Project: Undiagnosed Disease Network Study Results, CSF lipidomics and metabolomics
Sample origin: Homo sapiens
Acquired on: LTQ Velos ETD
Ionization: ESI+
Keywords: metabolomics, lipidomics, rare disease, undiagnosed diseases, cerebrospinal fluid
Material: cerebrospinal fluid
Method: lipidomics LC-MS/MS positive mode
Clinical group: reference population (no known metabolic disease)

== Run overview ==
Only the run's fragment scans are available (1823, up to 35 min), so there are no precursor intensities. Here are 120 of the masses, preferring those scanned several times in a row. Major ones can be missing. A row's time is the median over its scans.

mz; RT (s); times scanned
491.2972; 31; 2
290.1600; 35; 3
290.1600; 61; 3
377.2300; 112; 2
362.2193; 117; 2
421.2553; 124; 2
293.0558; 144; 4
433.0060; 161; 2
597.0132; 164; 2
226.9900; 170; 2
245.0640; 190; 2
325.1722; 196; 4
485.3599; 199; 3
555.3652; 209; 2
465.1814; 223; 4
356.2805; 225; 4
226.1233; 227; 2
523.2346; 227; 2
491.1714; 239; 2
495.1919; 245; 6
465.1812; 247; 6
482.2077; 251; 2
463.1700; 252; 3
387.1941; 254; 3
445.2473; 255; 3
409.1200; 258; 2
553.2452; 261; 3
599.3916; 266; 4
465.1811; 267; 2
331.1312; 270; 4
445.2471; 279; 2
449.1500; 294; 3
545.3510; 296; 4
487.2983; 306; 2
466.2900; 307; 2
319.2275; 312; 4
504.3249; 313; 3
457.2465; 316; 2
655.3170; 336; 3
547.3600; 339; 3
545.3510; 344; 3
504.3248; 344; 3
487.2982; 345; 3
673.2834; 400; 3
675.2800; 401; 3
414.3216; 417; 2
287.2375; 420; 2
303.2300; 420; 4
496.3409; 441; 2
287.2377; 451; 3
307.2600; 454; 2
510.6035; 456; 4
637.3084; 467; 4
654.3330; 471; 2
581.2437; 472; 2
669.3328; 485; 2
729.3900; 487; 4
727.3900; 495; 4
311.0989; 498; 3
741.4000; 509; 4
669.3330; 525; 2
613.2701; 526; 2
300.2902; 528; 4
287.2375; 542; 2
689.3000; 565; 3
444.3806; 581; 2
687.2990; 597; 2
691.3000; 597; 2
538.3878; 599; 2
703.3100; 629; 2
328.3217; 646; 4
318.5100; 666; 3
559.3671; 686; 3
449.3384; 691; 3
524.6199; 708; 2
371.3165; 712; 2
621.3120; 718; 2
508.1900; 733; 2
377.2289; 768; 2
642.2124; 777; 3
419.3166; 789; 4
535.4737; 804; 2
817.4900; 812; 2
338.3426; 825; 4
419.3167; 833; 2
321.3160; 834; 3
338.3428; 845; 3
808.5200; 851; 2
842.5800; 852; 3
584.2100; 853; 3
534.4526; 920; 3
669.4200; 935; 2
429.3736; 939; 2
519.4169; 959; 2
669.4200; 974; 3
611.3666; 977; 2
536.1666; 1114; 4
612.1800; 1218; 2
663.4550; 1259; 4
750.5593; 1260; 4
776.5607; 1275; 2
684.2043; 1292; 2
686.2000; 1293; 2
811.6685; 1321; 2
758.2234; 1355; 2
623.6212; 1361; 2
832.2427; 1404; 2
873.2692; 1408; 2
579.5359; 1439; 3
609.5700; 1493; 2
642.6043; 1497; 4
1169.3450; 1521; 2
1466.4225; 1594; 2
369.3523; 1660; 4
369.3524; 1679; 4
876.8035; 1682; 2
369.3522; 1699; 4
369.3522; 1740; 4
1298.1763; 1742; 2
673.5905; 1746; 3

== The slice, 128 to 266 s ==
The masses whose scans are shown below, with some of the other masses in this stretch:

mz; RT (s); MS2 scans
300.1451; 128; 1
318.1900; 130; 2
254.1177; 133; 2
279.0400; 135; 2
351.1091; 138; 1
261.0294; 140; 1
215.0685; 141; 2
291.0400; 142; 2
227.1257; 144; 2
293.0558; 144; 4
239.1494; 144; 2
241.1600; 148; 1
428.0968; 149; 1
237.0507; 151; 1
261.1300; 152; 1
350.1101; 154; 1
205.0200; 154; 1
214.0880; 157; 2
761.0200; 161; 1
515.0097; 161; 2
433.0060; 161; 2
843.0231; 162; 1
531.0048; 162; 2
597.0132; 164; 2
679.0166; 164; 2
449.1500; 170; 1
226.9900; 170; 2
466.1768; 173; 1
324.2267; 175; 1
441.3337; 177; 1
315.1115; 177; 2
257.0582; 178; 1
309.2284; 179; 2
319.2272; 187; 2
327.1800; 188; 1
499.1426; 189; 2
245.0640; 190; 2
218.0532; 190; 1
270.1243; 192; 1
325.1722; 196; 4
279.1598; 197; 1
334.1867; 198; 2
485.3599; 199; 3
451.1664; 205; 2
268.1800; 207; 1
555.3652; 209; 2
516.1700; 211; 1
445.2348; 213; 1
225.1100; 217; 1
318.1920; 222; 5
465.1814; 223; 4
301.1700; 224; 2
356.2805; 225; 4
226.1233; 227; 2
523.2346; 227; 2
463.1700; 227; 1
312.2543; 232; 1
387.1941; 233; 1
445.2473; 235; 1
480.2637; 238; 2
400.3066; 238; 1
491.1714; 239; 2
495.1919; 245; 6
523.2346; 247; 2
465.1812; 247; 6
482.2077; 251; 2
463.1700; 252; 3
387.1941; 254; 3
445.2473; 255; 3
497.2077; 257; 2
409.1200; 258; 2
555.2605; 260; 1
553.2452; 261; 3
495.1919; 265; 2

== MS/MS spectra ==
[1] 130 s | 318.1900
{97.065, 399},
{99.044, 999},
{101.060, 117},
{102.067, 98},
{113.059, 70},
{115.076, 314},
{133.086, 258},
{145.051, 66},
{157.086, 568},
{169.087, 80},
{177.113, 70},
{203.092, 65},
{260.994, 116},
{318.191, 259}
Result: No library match. Formula: undetermined. Fragments with one fitting formula: 157.086 C8H13O3+, 133.086 C6H13O3+, 115.076 C6H11O2+, 113.059 C6H9O2+, 101.060 C5H9O2+, 99.044 C5H7O2+, 97.065 C6H9O+. Possible markers: 133.086 (polyethylene glycol unit).

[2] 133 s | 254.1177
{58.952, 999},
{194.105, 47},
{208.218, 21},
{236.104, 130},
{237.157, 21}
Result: Ion formula probably C16H16NO2+. A better scan would help confirm this. Much of the strong signal is not assigned to this ion.

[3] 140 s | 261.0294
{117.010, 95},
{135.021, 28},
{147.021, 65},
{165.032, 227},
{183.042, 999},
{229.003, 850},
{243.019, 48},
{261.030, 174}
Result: Reads as metal adduct ion.

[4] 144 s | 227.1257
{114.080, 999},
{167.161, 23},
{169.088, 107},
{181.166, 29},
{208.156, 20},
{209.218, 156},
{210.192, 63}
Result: Ion formula probably C8H15N6O2+. Another ion of the same compound would help confirm this.

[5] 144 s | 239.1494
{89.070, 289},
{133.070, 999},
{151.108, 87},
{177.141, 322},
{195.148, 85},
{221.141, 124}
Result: Composition C10H23O6+; not identified further. A better scan would help confirm this.

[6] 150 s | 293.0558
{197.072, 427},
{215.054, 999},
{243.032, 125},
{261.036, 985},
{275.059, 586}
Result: Ion formula probably C7H19O8P2+. Another ion of the same compound would help confirm this. Much of the strong signal is not assigned to this ion.

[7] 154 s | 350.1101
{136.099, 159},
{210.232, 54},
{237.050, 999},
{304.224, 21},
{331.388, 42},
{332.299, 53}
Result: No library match. Formula: undetermined.

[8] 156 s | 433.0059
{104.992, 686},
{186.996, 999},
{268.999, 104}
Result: Probably not a sample metabolite as such: salt cluster ion, C10H15O10Na6+.

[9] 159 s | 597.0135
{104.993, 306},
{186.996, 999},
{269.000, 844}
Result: Probably not a sample metabolite as such: salt cluster ion, C14H21O14Na8+.

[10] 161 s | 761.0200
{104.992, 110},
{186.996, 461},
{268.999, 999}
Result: Probably not a sample metabolite as such: salt cluster ion, C18H27O18Na10+.

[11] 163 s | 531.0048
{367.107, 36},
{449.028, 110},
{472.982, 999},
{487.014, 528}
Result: Reads as inorganic or metal-containing ion. A better scan would help confirm this.

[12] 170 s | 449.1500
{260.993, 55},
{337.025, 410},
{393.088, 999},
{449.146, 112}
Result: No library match. Candidate ion formulas, none certain: C20H25N4O6S+, score 0.48. Precursor loses C4H8 to 393.088.

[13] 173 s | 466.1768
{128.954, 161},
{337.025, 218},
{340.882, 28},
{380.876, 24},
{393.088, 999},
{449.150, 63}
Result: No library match. Candidate ion formulas, none certain: C28H24N3O4+, score 0.81. Top candidate: [M+H]+ of C28H23N3O4. Under C28H24N3O4+: fragments: 449.150 C28H21N2O4+, 393.088 C24H13N2O4+.

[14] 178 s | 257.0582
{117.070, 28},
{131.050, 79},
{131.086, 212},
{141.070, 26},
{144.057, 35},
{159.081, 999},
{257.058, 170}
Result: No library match. Candidate ion formulas, none certain: C11H14O5P+, score 0.44; C12H14ClO4+, score 0.38. Precursor loses H3PO4 to 159.081. Fragments with one fitting formula: 131.086 C10H11+.

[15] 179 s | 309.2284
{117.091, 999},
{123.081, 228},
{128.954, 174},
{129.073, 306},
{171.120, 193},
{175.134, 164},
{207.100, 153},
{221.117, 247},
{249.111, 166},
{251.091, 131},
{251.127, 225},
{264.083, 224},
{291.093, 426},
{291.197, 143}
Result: Ion formula probably C15H33O6+. A better scan would help confirm this.

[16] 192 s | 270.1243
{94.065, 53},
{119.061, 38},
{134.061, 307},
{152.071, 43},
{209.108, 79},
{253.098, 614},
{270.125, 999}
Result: Ion C15H16N3O2+, likely [M+H]+ of C15H15N3O2; structure open. Likely class: Benzene and substituted derivatives.
Peak assignments:
270.125 precursor
253.098 C15H13N2O2+ (NH3 lost)
209.108 C14H13N2+ (CH3NO2 lost)
152.071 C8H10NO2+ (C7H6N2 lost)
134.061 C8H8NO+ (C7H8N2O lost)
119.061 C7H7N2+ (C8H9NO2 lost)
94.065 C6H8N+ (C9H8N2O2 lost)

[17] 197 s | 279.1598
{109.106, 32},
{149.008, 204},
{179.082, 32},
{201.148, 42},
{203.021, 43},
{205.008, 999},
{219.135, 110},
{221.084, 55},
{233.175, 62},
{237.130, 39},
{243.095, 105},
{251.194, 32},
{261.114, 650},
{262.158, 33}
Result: Composition C16H23O4+; not identified further. A better scan would help confirm this. Much of the strong signal is not assigned to this ion.

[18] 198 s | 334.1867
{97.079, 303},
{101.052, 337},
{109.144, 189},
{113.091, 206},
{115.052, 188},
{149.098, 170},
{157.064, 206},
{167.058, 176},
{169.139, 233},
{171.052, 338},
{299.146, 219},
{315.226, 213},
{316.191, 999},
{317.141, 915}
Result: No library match. Formula: undetermined.

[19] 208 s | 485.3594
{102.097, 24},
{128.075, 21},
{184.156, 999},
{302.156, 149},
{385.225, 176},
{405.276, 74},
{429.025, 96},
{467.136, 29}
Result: Ion formula probably C26H49N2O6+. A better scan would help confirm this.

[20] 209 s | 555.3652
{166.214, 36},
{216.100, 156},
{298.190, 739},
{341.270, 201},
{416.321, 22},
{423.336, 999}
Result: Ion C29H51N2O8+, likely [M+H]+ of C29H50N2O8; structure open. A better scan would help confirm this.
Peak assignments:
423.336 C25H45NO4+•
341.270 C20H37O4+
298.190 C15H26N2O4+•

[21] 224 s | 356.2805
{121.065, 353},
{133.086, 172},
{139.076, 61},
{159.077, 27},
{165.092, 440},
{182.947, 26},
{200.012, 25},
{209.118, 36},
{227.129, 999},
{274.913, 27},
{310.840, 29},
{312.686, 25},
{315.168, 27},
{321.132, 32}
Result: Tentatively CC(C)(C)CC(C)(C)c1ccc(OCCOCCOCCO)cc1 or a related isomer (C20H34O4, [M+NH4]+). Likely class: Benzene and substituted derivatives.
Structure candidates for C20H34O4 [M+NH4]+, most likely first:
CC(C)(C)CC(C)(C)c1ccc(OCCOCCOCCO)cc1, p=38%
CCCCCC(C)(C)c1ccc(OCCOCCOCCO)cc1, p=6%
other, p=56%
Peak assignments:
227.129 C12H19O4+ (C8H19N lost)
165.092 C10H13O2+
139.076 C8H11O2+
121.065 C8H9O+

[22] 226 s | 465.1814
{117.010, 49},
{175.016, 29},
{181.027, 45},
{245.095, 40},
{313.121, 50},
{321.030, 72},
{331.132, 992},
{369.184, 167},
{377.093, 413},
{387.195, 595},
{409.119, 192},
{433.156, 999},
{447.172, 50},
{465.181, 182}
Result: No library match. Formula: undetermined. Precursor loses CH4O to 433.156, C4H8 to 409.119.

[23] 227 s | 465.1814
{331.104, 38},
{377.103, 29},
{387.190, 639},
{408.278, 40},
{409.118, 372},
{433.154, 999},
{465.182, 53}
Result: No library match. Formula: undetermined. Precursor loses CH4O to 433.154, C4H8 to 409.118.

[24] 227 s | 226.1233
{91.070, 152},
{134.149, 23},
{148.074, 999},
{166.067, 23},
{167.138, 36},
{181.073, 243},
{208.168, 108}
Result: Composition C15H16NO+; not identified further. A better scan would help confirm this. Much of the strong signal is not assigned to this ion.

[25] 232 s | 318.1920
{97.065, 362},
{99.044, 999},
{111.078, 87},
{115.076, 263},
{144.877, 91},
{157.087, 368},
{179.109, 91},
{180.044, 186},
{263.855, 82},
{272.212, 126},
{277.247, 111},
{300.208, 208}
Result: Ion C15H28NO6+, likely [M+NH4]+ of C15H24O6; structure open. A better scan would help confirm this.
Peak assignments:
157.087 C8H13O3+ (C7H15NO3 lost)
115.076 C6H11O2+
99.044 C5H7O2+
97.065 C6H9O+

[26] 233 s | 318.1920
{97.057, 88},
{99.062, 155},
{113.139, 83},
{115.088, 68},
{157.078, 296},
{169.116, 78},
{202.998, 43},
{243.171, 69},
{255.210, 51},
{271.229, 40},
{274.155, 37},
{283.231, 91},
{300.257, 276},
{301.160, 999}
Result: Composition C15H28NO6+; not identified further. A better scan would help confirm this.

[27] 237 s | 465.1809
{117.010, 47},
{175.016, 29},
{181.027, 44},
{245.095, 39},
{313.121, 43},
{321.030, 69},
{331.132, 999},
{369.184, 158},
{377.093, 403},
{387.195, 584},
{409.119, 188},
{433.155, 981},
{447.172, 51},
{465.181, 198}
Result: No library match. Formula: undetermined. Precursor loses CH4O to 433.155, C4H8 to 409.119.

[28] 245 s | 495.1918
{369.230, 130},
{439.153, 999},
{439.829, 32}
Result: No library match. Candidate ion formulas, none certain: C22H31N4O7S+, score 0.21.

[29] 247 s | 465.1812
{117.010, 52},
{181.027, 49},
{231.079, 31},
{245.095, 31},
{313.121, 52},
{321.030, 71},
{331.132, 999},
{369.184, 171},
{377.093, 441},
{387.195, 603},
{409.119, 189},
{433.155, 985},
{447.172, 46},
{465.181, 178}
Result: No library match. Formula: undetermined. Precursor loses CH4O to 433.155, C4H8 to 409.119.

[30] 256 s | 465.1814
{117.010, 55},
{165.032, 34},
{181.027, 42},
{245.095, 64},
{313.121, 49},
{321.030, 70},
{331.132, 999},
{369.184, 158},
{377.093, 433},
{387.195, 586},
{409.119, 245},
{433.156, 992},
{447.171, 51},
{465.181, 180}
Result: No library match. Formula: undetermined. Precursor loses CH4O to 433.156, C4H8 to 409.119.

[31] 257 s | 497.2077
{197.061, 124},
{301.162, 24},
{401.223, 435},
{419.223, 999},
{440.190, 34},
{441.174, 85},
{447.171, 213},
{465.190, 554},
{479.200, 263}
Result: Ion formula probably C25H30ClN6O3+. A better scan would help confirm this.

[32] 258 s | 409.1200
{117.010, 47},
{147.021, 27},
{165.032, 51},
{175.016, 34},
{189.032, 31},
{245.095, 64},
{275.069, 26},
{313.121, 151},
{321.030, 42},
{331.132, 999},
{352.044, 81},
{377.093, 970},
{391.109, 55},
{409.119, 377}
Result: Reads as metal adduct ion.

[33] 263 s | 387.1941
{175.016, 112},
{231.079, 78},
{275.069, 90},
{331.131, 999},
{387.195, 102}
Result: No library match. Candidate ion formulas, none certain: C19H32O6P+, score 0.56. Top candidate: [M+H]+ of C19H31O6P. Under C19H32O6P+: peaks explained: 331.131 C15H24O6P+, 275.069 C11H16O6P+, 231.079 C10H16O4P+, 175.016 C6H8O4P+. Precursor loses C4H8 to 331.131.

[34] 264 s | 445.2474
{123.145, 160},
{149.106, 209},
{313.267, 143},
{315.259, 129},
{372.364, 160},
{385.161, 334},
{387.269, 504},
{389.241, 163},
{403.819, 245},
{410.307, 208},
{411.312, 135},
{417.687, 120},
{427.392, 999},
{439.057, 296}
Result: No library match. Formula: undetermined.

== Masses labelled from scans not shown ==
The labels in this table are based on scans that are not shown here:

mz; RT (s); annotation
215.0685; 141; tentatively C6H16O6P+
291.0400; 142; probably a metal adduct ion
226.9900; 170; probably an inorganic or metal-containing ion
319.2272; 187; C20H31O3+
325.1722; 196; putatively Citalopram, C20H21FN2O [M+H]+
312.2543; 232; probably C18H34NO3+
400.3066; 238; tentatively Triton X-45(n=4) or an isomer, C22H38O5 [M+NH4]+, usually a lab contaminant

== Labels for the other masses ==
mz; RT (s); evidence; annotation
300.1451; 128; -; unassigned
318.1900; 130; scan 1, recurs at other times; unassigned (perhaps background, or a peak's tail)
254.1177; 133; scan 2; tentatively C16H16NO2+ (the spectrum may be mixed)
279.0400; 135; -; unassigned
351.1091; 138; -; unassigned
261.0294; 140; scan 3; probably a metal adduct ion
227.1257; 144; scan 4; tentatively C8H15N6O2+
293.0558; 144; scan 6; tentatively C7H19O8P2+ (the spectrum may be mixed)
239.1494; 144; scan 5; probably C10H23O6+
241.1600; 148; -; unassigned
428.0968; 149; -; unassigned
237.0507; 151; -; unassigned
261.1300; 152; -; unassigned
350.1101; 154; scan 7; unassigned
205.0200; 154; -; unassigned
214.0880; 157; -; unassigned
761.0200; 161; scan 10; probably a salt cluster ion
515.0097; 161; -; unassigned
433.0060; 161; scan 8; probably a salt cluster ion
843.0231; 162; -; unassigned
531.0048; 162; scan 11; probably an inorganic or metal-containing ion
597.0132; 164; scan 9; probably a salt cluster ion
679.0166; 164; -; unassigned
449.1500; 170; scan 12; unassigned
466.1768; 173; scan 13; unassigned
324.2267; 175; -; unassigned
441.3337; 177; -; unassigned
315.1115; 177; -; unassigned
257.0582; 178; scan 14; unassigned
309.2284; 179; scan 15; tentatively C15H33O6+
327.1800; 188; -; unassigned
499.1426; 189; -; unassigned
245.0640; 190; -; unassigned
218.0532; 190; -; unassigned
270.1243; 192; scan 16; probably C15H15N3O2 [M+H]+
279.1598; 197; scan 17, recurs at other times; probably C16H23O4+ (the spectrum may be mixed) (perhaps background, or a peak's tail)
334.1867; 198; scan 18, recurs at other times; unassigned (perhaps background, or a peak's tail)
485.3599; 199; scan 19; tentatively C26H49N2O6+
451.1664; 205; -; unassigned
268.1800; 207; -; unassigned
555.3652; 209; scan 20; probably C29H50N2O8 [M+H]+
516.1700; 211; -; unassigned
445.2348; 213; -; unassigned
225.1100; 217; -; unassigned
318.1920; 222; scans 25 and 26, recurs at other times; probably C15H24O6 [M+NH4]+ (perhaps background, or a peak's tail)
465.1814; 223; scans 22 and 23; unassigned
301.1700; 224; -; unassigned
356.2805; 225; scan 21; tentatively CC(C)(C)CC(C)(C)c1ccc(OCCOCCOCCO)cc1 or an isomer, C20H34O4 [M+NH4]+, usually a lab contaminant
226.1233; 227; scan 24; probably C15H16NO+ (the spectrum may be mixed)
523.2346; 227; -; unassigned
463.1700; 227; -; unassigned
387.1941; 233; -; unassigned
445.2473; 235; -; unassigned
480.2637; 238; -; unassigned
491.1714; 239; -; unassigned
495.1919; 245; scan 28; unassigned
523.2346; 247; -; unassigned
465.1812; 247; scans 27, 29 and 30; unassigned
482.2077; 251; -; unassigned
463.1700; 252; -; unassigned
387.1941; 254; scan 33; unassigned
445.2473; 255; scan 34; unassigned
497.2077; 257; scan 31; tentatively C25H30ClN6O3+
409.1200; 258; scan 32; probably a metal adduct ion
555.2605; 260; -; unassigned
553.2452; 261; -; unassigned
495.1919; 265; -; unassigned